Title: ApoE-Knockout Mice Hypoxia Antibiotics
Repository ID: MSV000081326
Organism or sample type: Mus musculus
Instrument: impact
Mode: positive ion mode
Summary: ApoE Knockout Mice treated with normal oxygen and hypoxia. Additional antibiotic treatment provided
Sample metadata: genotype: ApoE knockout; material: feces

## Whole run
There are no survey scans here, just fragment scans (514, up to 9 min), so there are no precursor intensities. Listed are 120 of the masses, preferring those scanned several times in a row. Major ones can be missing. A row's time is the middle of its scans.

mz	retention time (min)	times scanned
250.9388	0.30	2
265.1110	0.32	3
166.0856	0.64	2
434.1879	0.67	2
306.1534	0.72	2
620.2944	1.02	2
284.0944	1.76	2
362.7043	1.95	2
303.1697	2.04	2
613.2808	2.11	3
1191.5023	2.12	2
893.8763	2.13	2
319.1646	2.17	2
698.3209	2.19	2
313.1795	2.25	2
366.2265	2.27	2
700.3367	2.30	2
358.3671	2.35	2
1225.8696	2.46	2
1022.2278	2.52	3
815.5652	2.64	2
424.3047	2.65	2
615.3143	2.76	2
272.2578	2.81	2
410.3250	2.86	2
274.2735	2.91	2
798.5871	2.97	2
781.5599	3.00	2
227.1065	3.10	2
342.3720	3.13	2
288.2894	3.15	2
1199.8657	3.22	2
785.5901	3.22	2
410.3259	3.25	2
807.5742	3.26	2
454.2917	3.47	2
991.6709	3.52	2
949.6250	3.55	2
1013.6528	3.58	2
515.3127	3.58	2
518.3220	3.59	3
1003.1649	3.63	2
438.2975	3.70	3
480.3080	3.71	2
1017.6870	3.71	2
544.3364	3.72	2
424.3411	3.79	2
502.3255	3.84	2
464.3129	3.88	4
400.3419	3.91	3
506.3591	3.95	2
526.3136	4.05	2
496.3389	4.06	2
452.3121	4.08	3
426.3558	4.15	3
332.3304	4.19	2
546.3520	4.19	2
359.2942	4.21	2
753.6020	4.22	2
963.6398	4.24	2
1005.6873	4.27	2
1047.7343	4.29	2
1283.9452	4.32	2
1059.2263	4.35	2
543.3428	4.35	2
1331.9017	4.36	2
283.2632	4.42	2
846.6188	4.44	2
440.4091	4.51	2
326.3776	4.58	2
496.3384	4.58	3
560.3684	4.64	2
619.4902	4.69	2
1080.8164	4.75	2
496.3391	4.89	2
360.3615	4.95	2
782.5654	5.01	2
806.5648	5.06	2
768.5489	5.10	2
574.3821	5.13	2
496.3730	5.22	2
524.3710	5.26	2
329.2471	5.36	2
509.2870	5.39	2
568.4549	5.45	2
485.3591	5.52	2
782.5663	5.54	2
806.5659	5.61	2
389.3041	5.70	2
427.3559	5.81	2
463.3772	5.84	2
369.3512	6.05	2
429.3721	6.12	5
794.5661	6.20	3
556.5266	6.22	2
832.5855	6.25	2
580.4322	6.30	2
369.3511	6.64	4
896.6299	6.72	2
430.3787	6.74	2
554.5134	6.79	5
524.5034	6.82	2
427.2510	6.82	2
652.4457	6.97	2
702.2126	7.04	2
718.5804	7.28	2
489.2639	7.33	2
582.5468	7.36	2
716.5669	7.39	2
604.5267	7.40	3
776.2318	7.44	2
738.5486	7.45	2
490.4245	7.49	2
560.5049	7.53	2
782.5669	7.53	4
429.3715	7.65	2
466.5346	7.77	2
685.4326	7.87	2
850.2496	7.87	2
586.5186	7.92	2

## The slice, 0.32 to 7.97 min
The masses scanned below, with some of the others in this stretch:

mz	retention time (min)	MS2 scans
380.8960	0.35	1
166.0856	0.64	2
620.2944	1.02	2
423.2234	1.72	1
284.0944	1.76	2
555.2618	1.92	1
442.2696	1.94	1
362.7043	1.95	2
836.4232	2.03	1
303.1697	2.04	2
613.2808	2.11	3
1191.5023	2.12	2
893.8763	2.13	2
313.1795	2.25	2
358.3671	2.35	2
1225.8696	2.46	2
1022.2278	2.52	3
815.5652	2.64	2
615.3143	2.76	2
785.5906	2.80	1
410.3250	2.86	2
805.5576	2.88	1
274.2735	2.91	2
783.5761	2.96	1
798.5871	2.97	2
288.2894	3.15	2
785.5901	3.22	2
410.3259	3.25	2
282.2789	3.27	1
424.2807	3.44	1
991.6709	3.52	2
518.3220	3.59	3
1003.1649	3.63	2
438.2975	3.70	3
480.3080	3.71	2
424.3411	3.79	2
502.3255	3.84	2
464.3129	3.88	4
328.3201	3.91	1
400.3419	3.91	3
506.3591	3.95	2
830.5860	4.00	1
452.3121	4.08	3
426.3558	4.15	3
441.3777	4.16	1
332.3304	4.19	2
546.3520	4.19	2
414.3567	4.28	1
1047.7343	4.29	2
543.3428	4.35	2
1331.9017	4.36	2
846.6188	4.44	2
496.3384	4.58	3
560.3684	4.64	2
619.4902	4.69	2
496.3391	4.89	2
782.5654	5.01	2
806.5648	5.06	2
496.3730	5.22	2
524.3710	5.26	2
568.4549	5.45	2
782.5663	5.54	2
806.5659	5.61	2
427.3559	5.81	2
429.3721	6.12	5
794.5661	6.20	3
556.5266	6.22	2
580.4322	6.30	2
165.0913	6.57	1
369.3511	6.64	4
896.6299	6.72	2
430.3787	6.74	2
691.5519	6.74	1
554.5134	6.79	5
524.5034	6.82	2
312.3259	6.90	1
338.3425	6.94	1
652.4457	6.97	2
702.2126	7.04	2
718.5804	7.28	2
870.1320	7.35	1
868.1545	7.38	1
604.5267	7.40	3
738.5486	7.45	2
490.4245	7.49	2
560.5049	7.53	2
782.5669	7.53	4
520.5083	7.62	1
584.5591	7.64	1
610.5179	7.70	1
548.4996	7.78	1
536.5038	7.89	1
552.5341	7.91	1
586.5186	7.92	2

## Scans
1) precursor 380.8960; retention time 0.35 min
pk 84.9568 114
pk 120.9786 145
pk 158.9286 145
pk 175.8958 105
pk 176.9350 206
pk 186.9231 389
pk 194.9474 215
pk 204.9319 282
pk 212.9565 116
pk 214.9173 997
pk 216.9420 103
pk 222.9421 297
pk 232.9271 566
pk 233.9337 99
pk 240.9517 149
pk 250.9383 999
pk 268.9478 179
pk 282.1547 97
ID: Likely inorganic or metal-containing ion.

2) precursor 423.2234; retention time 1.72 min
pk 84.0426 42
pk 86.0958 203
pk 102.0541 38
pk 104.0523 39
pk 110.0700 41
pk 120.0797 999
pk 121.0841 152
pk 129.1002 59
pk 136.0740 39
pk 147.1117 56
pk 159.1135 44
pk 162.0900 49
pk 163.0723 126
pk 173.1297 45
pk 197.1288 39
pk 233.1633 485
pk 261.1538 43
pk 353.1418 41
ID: Ion C20H31N4O6+, likely [M+H]+ of C20H30N4O6; structure open.
Fragment ions: 261.1538: C10H21N4O4+; 233.1633: C14H21N2O+; 163.0723: C8H9N3O+•; 162.0900: C10H12NO+; 147.1117: C6H15N2O2+; 120.0797: C8H10N+; 110.0700: C5H8N3+; 86.0958: C5H12N+
Structure candidates for C20H30N4O6 [M+H]+, most likely first: 0.18 CCC(C)C(NC(=O)C(N)Cc1ccccc1)C(=O)NC(CO)C(=O)NCC(=O)O (in silico); 0.82 not listed

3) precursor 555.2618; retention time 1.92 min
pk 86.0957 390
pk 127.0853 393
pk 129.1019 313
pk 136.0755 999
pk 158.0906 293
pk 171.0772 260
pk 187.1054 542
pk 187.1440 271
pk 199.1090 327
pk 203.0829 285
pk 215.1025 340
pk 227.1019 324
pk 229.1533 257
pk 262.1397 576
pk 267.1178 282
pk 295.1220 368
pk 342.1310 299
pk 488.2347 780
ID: Small ions: 136.0755 C8H10NO+, 129.1019 C6H13N2O+, 86.0957 C5H12N+.

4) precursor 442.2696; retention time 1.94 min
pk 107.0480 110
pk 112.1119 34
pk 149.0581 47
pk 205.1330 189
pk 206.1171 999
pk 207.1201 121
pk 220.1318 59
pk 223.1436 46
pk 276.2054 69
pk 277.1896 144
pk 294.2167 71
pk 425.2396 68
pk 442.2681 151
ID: Ion C25H36N3O4+, likely [M+H]+ of C25H35N3O4; structure open. Likely class: Phenols.
Fragment ions: 442.2681: C25H36N3O4+ (precursor); 425.2396: C25H33N2O4+ (NH3 lost); 294.2167: C16H28N3O2+; 277.1896: C16H25N2O2+; 276.2054: C16H26N3O+; 223.1436: C12H19N2O2+; 220.1318: C13H18NO2+; 206.1171: C12H16NO2+; 205.1330: C12H17N2O+; 107.0480: C7H7O+
Structure candidates for C25H35N3O4 [M+H]+, most likely first: 0.11 NCCCCN(CCCNC(=O)CCc1ccc(O)cc1)C(=O)CCc1ccc(O)cc1 (in silico); 0.05 O=C(CCc1ccc(O)cc1)NCCCCNCCCNC(=O)CCc1ccc(O)cc1 (in silico); 0.84 not listed

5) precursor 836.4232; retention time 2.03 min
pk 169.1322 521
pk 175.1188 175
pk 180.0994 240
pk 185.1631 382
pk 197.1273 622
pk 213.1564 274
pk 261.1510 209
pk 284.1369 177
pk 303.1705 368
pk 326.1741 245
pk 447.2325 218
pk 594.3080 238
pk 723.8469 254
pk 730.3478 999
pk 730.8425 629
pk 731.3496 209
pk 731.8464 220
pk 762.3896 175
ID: No annotation.

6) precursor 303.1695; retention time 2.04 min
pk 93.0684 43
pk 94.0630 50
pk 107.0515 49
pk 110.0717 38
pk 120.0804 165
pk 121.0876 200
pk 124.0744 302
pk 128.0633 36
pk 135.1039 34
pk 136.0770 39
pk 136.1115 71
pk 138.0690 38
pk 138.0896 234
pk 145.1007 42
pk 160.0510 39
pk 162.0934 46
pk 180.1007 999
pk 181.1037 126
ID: The ion is C17H23N2O3+.
Fragment ions: 180.1007: C10H14NO2+; 145.1007: C11H13+; 136.1115: C9H14N+; 124.0744: C7H10NO+; 121.0876: C8H11N+•; 120.0804: C8H10N+

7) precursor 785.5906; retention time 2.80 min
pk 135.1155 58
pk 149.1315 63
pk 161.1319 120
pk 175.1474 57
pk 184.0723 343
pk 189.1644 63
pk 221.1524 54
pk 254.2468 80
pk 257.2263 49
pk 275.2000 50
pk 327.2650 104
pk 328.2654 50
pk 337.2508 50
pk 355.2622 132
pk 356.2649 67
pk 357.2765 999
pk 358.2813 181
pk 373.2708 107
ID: C24H40O4, [2M+H]+: ChenoDeoxyCholic acid or an isomer (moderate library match). CC(CCC(=O)O)C1CCC2C3C(O)CC4CC(O)CCC4(C)C3CCC12C Ambiguous: Hyodeoxycholic acid (CC(CCC(=O)O)C1CCC2C3CC(O)C4CC(O)CCC4(C)C3CCC12C) fits too.
Fragment ions: 357.2765: C24H37O2+; 275.2000: C18H27O2+; 257.2263: C19H29+; 221.1524: C14H21O2+; 175.1474: C13H19+; 161.1319: C12H17+; 149.1315: C11H17+; 135.1155: C10H15+

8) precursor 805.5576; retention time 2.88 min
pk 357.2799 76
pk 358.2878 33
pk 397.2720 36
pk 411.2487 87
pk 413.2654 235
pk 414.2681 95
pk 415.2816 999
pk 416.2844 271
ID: Ion formula probably C48H78NaO8+.
Fragment ions: 411.2487: C24H36NaO4+
Structure candidates for C48H78O8 [M+Na]+, most likely first: 0.13 CC(CCC(=O)OC1CCC2(C)C(C1)CC(O)C1C2CC(O)C2(C)C(C(C)CCC(=O)O)CCC12)C1CCC2C3CCC4CC(O)CCC4(C)C3CC(O)C12C; 0.11 CC(CCC(=O)OC1CCC2(C)C(C1)CC(O)C1C2CC(O)C2(C)C(C(C)CCC(=O)O)CCC12)C1CCC2C3C(O)CC4CC(O)CCC4(C)C3CCC12C; 0.76 not listed

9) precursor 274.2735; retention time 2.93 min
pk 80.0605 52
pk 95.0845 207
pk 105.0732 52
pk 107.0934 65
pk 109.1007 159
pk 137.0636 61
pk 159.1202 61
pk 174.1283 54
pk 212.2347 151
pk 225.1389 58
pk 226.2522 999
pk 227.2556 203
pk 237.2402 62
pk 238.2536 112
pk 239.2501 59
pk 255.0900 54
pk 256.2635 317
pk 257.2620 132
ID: The ion is C16H36NO2+.
Fragment ions: 256.2635: C16H34NO+ (H2O lost); 226.2522: C15H32N+ (CH4O2 lost); 109.1007: C8H13+; 95.0845: C7H11+

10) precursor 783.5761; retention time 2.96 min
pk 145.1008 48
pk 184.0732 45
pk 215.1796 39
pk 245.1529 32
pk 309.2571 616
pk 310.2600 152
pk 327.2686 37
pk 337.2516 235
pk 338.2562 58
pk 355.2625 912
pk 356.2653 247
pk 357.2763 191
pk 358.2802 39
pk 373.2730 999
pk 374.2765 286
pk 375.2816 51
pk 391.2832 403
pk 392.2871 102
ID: Tentatively CC(CCC(=O)O)C1CCC2C3C(O)CC4CC(OC(=O)CCC(C)C5CCC6C7C(O)CC8CC(O)CCC8(C)C7CC(O)C56C)CCC4(C)C3CCC12C or a related isomer (C48H78O8, [M+H]+). A better scan would help confirm this.
Fragment ions: 391.2832: C24H39O4+; 373.2730: C24H37O3+; 357.2763: C24H37O2+; 355.2625: C24H35O2+; 337.2516: C24H33O+; 309.2571: C23H33+; 145.1008: C11H13+
Structure candidates for C48H78O8 [M+H]+, most likely first: 0.27 CC(CCC(=O)O)C1CCC2C3C(O)CC4CC(OC(=O)CCC(C)C5CCC6C7C(O)CC8CC(O)CCC8(C)C7CC(O)C56C)CCC4(C)C3CCC12C; 0.07 CC(CCC(=O)OC1CCC2(C)C(C1)CC(O)C1C2CC(O)C2(C)C(C(C)CCC(=O)O)CCC12)C1CCC2C3CCC4CC(O)CCC4(C)C3CC(O)C12C; 0.05 CC(CCC(=O)OC1CCC2(C)C(C1)CC(O)C1C2CC(O)C2(C)C(C(C)CCC(=O)O)CCC12)C1CCC2C3C(O)CC4CC(O)CCC4(C)C3CCC12C; 0.61 not listed

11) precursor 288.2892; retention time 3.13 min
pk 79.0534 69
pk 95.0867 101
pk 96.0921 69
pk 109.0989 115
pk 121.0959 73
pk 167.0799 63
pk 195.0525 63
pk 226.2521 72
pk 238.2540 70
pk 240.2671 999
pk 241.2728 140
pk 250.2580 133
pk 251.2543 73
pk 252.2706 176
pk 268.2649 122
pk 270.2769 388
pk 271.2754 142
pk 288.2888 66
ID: The ion is C17H38NO2+.
Fragment ions: 288.2888: C17H38NO2+ (precursor); 270.2769: C17H36NO+ (H2O lost); 240.2671: C16H34N+ (CH4O2 lost); 226.2521: C15H32N+ (C2H6O2 lost); 79.0534: C6H7+

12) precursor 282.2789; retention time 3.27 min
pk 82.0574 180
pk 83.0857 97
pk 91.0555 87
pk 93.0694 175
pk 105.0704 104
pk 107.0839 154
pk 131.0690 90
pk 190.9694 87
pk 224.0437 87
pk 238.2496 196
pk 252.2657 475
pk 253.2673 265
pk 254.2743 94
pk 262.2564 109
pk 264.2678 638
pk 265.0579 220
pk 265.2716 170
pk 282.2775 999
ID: The ion is C18H36NO+.

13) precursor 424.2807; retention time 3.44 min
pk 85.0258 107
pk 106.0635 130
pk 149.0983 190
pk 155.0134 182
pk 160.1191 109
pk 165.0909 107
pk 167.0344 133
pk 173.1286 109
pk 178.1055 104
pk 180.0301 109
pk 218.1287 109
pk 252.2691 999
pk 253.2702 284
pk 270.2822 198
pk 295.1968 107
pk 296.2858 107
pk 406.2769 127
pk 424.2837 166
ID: Small ions: 165.0909 C10H13O2+.

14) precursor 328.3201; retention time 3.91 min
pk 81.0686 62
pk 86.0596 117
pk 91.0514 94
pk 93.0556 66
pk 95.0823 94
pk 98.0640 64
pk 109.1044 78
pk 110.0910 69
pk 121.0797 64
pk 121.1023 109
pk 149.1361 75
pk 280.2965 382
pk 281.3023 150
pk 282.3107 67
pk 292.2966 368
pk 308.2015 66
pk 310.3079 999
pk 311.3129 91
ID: The ion is C20H42NO2+.
Fragment ions: 310.3079: C20H40NO+ (H2O lost); 86.0596: C4H8NO+; 81.0686: C6H9+
Structure candidates for C20H41NO2 [M+H]+, most likely first: 0.23 N,N-Dimethylsphingosine, CCCCCCCCCCCCCC=CC(O)C(CO)N(C)C; 0.77 not listed

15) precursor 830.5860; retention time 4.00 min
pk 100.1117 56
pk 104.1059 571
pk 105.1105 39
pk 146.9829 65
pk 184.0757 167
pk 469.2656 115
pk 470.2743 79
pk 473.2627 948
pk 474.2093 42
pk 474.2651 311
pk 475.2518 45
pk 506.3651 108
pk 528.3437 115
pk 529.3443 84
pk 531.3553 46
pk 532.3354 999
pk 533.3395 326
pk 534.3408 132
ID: Small ions: 104.1059 C5H14NO+, 100.1117 C6H14N+.

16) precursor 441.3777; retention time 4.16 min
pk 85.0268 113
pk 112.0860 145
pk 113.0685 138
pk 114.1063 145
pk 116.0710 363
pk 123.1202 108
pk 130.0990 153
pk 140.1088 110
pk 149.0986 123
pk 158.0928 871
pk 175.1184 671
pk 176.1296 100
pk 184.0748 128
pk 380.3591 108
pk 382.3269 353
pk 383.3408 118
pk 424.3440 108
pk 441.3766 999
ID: Likely CCCCCCCCCCCCCCCCCC(=O)NC(CCCN=C(N)N)C(=O)O or a close isomer (C24H48N4O3, [M+H]+).
Fragment ions: 441.3766: C24H49N4O3+ (precursor); 184.0748: C12H10NO+; 176.1296: C11H16N2+•; 175.1184: C6H15N4O2+; 116.0710: C5H10NO2+; 112.0860: C5H10N3+
Structure candidates for C24H48N4O3 [M+H]+, most likely first: 0.22 CCCCCCCCCCCCCCCCCC(=O)NC(CCCN=C(N)N)C(=O)O; 0.78 not listed

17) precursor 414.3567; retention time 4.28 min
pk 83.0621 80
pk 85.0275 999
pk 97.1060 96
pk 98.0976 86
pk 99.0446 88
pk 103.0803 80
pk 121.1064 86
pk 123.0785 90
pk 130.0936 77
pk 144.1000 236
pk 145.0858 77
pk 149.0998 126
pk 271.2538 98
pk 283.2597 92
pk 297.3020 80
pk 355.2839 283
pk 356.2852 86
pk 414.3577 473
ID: [M+H]+ of CAR 17:0, C24H47NO4 (rule-based lipid annotation).
Fragment ions: 414.3577: C24H48NO4+ (precursor); 355.2839: C21H39O4+ (C3H9N lost); 145.0858: C7H13O3+; 99.0446: C5H7O2+; 85.0275: C4H5O2+

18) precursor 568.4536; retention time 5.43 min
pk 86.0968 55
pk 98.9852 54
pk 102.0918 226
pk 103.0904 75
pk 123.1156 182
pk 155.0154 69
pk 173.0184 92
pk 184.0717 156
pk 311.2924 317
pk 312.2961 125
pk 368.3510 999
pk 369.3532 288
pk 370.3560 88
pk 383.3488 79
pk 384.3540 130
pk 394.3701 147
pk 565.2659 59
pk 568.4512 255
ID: Ion formula probably C33H62NO6+. A better scan would help confirm this.
Fragment ions: 568.4512: C33H62NO6+ (precursor); 383.3488: C24H47O3+; 368.3510: C23H46NO2+; 311.2924: C20H39O2+; 123.1156: C9H15+; 102.0918: C5H12NO+; 86.0968: C5H12N+

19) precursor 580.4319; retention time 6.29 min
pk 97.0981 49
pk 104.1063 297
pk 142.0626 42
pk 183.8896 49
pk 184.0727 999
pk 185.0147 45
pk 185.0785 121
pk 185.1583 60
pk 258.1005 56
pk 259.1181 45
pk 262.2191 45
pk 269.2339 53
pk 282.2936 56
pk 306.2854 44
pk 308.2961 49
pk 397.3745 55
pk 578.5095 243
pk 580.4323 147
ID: Level 3: LPC 22:0 | C30H62NO7P | [M+H]+. Branching and the place of the chain on the backbone are not determined.
Fragment ions: 580.4323: C30H63NO7P+ (precursor); 184.0727: C5H15NO4P+; 142.0626: C3H13NO3P+; 104.1063: C5H14NO+

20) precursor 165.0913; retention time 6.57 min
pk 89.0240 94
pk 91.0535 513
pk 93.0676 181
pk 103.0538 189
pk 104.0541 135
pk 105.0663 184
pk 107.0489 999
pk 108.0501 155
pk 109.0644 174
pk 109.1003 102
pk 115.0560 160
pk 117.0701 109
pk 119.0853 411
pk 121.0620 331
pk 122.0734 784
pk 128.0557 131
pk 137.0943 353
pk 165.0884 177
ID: Ion formula probably C10H13O2+. Possibly formed in the source.
Fragment ions: 165.0884: C10H13O2+ (precursor); 119.0853: C9H11+ (CH2O2 lost); 117.0701: C9H9+ (CH4O2 lost); 109.1003: C8H13+ (C2O2 lost); 109.0644: C7H9O+ (C3H4O lost); 107.0489: C7H7O+ (C3H6O lost); 103.0538: C8H7+ (C2H6O2 lost); 91.0535: C7H7+ (C3H6O2 lost)

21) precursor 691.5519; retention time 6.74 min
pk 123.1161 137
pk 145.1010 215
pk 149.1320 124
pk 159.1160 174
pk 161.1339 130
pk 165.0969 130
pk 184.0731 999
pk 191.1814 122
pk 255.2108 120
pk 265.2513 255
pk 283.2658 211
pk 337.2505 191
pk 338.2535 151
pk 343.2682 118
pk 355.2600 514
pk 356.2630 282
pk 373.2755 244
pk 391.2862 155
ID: Small ions: 159.1160 C12H15+, 149.1320 C11H17+, 145.1010 C11H13+, 123.1161 C9H15+.

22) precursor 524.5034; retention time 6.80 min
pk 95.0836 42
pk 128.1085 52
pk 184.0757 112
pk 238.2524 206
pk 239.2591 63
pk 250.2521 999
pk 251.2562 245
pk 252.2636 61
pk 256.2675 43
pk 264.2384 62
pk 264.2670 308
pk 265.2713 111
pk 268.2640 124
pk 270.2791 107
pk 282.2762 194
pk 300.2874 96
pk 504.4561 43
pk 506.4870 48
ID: ceramide; Cer 33:1;O2; C33H65NO3; [M+H]+.
Fragment ions: 300.2874: C18H38NO2+; 270.2791: C17H36NO+; 264.2670: C18H34N+; 250.2521: C17H32N+; 238.2524: C16H32N+

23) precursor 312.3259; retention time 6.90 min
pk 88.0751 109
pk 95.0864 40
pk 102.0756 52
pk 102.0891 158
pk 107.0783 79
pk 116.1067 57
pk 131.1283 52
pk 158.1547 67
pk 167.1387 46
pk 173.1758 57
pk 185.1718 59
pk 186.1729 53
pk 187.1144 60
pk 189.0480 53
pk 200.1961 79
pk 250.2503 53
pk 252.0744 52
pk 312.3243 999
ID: Ion C20H42NO+, likely [M+H]+ of C20H41NO; structure open.

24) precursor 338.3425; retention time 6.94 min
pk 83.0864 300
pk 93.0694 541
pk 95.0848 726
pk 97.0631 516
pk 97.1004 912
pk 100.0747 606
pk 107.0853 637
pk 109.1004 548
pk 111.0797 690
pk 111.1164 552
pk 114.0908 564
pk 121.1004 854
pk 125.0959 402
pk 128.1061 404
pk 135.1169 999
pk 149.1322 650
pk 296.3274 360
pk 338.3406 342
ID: The ion is C22H44NO+.
Fragment ions: 338.3406: C22H44NO+ (precursor); 149.1322: C11H17+; 135.1169: C10H15+; 128.1061: C7H14NO+; 125.0959: C8H13O+; 121.1004: C9H13+; 114.0908: C6H12NO+; 111.1164: C8H15+; 111.0797: C7H11O+; 109.1004: C8H13+; 107.0853: C8H11+; 100.0747: C5H10NO+; 97.1004: C7H13+; 95.0848: C7H11+; 93.0694: C7H9+

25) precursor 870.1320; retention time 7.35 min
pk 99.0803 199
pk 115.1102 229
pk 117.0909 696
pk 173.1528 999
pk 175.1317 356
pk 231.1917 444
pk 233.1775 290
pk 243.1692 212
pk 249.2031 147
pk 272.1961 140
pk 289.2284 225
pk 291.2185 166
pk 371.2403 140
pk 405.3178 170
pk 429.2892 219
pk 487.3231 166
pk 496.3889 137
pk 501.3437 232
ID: Small ions: 173.1528 C10H21O2+, 117.0909 C6H13O2+, 99.0803 C6H11O+.

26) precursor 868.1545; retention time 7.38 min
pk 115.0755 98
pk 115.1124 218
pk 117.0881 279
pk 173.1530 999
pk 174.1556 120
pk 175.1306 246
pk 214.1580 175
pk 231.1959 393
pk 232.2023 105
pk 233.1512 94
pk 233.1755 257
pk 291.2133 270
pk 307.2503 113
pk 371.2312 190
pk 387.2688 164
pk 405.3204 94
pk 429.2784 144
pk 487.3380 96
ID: Small ions: 173.1530 C10H21O2+, 115.0755 C6H11O2+.

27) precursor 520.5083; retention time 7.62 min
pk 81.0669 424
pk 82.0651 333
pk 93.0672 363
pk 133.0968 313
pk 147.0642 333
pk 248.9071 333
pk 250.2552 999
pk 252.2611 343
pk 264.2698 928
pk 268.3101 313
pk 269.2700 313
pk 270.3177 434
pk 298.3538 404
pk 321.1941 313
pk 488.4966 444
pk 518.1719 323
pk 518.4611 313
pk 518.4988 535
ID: Ion formula probably C34H66NO2+. Much of the strong signal is not assigned to this ion.

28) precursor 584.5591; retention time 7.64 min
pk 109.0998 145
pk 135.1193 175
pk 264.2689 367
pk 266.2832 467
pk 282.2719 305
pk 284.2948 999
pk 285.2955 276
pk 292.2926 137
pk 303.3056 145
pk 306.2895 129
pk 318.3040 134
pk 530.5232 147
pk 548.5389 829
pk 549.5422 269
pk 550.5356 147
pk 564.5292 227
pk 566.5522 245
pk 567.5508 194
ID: Probably Cer 36:0;O3, C36H73NO4, as [M+H]+.

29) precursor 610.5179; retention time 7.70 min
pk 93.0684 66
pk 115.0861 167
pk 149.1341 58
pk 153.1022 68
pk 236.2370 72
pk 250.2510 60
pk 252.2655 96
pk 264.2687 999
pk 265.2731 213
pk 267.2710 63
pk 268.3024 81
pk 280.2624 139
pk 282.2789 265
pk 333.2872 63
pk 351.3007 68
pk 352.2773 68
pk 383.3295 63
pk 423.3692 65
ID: Ion formula probably C40H68NO3+.

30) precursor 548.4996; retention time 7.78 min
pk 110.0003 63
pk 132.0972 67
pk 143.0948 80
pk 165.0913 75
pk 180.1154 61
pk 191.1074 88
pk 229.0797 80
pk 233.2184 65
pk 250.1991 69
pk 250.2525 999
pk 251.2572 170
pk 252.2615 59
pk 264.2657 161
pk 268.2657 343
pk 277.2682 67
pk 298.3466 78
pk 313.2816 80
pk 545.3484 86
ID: A weak lead: Cer 35:3;O2, C35H65NO3, [M+H]+. A better scan would help confirm this.
Fragment ions: 298.3466: C20H44N+; 250.2525: C17H32N+

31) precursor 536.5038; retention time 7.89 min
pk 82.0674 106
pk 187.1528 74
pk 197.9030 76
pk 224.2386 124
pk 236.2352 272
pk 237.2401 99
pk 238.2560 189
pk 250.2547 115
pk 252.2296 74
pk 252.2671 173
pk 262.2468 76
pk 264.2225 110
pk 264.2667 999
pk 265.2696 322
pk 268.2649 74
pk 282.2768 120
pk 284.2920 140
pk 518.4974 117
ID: Level 3: Cer 18:1;O2/16:1 | C34H65NO3 | [M+H]+.
Fragment ions: 282.2768: C18H36NO+; 264.2667: C18H34N+; 252.2671: C17H34N+; 236.2352: C16H30N+

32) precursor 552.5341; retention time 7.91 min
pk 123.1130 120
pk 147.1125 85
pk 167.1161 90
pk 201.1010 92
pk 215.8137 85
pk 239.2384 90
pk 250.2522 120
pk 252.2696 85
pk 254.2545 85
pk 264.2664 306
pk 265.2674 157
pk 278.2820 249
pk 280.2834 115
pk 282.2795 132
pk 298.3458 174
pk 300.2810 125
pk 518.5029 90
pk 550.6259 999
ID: Lipid: Cer 35:1;O2 (C35H69NO3, [M+H]+).
Fragment ions: 300.2810: C22H36+•; 298.3458: C20H44N+; 278.2820: C19H36N+; 264.2664: C18H34N+; 250.2522: C17H32N+

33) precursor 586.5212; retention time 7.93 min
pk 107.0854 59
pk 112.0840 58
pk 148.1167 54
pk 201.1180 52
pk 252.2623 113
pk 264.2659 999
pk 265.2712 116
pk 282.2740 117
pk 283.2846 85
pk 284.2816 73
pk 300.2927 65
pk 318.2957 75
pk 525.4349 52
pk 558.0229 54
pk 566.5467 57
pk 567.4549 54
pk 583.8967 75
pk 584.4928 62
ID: Ion formula probably C38H68NO3+. A better scan would help confirm this.

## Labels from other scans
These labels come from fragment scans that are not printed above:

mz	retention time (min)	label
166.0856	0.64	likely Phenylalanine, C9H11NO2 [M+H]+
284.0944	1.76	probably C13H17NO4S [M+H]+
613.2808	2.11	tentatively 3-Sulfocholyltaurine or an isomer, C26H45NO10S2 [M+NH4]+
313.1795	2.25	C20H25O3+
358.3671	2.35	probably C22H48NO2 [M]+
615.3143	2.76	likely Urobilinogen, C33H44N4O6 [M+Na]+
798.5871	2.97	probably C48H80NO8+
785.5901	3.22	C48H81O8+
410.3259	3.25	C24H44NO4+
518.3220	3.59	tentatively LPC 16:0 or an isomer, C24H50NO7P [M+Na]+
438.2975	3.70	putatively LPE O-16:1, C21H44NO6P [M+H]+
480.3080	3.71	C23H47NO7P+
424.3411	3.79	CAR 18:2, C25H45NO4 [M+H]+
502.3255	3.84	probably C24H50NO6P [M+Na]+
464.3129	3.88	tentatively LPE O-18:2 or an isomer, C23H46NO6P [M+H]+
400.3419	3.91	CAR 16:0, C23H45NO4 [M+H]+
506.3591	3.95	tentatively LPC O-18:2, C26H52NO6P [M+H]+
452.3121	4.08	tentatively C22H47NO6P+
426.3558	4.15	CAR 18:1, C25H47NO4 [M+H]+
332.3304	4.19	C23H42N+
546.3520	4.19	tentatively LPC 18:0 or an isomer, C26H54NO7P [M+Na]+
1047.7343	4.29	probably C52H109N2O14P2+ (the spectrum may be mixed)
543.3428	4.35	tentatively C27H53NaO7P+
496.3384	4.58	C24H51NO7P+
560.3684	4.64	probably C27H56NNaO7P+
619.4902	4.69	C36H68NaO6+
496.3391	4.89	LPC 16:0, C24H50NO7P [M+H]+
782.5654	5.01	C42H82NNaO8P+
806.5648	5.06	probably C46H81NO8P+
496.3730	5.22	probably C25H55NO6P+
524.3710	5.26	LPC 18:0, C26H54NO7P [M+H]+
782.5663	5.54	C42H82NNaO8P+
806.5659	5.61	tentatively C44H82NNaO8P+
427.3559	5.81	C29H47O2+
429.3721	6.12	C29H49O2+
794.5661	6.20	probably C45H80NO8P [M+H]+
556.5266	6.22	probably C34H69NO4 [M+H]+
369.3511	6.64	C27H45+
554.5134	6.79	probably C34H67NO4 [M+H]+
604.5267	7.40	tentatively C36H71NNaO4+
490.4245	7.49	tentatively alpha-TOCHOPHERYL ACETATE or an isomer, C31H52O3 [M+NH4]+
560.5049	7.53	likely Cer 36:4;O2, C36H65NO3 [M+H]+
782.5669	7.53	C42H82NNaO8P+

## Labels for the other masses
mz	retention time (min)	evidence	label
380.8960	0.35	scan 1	probably an inorganic or metal-containing ion
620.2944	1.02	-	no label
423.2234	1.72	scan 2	probably C20H30N4O6 [M+H]+
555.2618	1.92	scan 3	no label
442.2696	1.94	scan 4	probably C25H35N3O4 [M+H]+
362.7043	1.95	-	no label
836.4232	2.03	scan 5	no label
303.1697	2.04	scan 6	C17H23N2O3+
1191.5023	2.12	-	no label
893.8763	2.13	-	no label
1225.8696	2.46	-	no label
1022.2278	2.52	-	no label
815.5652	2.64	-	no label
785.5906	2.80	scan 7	tentatively ChenoDeoxyCholic acid or an isomer, C24H40O4 [2M+H]+
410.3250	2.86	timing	probably [M+NH4]+ of the molecule that gives 785.5906 (tentatively ChenoDeoxyCholic acid or an isomer)
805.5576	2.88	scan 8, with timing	probably [M+Na]+ of the molecule that gives 783.5761 (C48H78O8)
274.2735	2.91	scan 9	C16H36NO2+
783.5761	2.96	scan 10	tentatively CC(CCC(=O)O)C1CCC2C3C(O)CC4CC(OC(=O)CCC(C)C5CCC6C7C(O)CC8CC(O)CCC8(C)C7CC(O)C56C)CCC4(C)C3CCC12C or an isomer, C48H78O8 [M+H]+
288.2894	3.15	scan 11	C17H38NO2+
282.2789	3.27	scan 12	probably C18H36NO+
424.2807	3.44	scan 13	no label
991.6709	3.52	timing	probably [2M+H]+ of the molecule that gives 518.3220 (tentatively LPC 16:0 or an isomer)
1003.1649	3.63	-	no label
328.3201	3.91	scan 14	C20H42NO2+
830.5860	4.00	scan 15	no label
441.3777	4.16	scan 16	likely CCCCCCCCCCCCCCCCCC(=O)NC(CCCN=C(N)N)C(=O)O or an isomer, C24H48N4O3 [M+H]+
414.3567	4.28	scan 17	CAR 17:0, C24H47NO4 [M+H]+
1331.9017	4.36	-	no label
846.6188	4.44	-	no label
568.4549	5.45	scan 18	tentatively C33H62NO6+
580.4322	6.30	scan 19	LPC 22:0, C30H62NO7P [M+H]+
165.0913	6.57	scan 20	tentatively C10H13O2+
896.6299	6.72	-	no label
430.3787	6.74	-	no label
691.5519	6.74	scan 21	no label
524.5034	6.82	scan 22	Cer 33:1;O2, C33H65NO3 [M+H]+
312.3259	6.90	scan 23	probably C20H41NO [M+H]+
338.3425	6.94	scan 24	C22H44NO+
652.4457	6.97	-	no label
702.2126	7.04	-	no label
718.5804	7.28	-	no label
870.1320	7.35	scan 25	no label
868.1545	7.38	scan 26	no label
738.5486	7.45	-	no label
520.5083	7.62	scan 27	tentatively C34H66NO2+ (the spectrum may be mixed)
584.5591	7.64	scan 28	likely Cer 36:0;O3, C36H73NO4 [M+H]+
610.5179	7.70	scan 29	tentatively C40H68NO3+
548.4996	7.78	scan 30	tentatively Cer 35:3;O2, C35H65NO3 [M+H]+
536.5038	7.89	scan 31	Cer 18:1;O2/16:1, C34H65NO3 [M+H]+
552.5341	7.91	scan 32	Cer 35:1;O2, C35H69NO3 [M+H]+
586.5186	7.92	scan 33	tentatively C38H68NO3+

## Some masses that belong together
- At 2.80 min, 2 masses probably come from one molecule, tentatively ChenoDeoxyCholic acid or an isomer (C24H40O4): 785.5906 [2M+H]+ and 410.3250 [M+NH4]+.
- At 2.96 min, 2 masses probably come from one molecule, tentatively CC(CCC(=O)O)C1CCC2C3C(O)CC4CC(OC(=O)CCC(C)C5CCC6C7C(O)CC8CC(O)CCC8(C)C7CC(O)C56C)CCC4(C)C3CCC12C or an isomer (C48H78O8): 783.5761 [M+H]+ and 805.5576 [M+Na]+.
- At 3.59 min, 2 masses probably come from one molecule, tentatively LPC 16:0 or an isomer (C24H50NO7P): 518.3220 [M+Na]+ and 991.6709 [2M+H]+.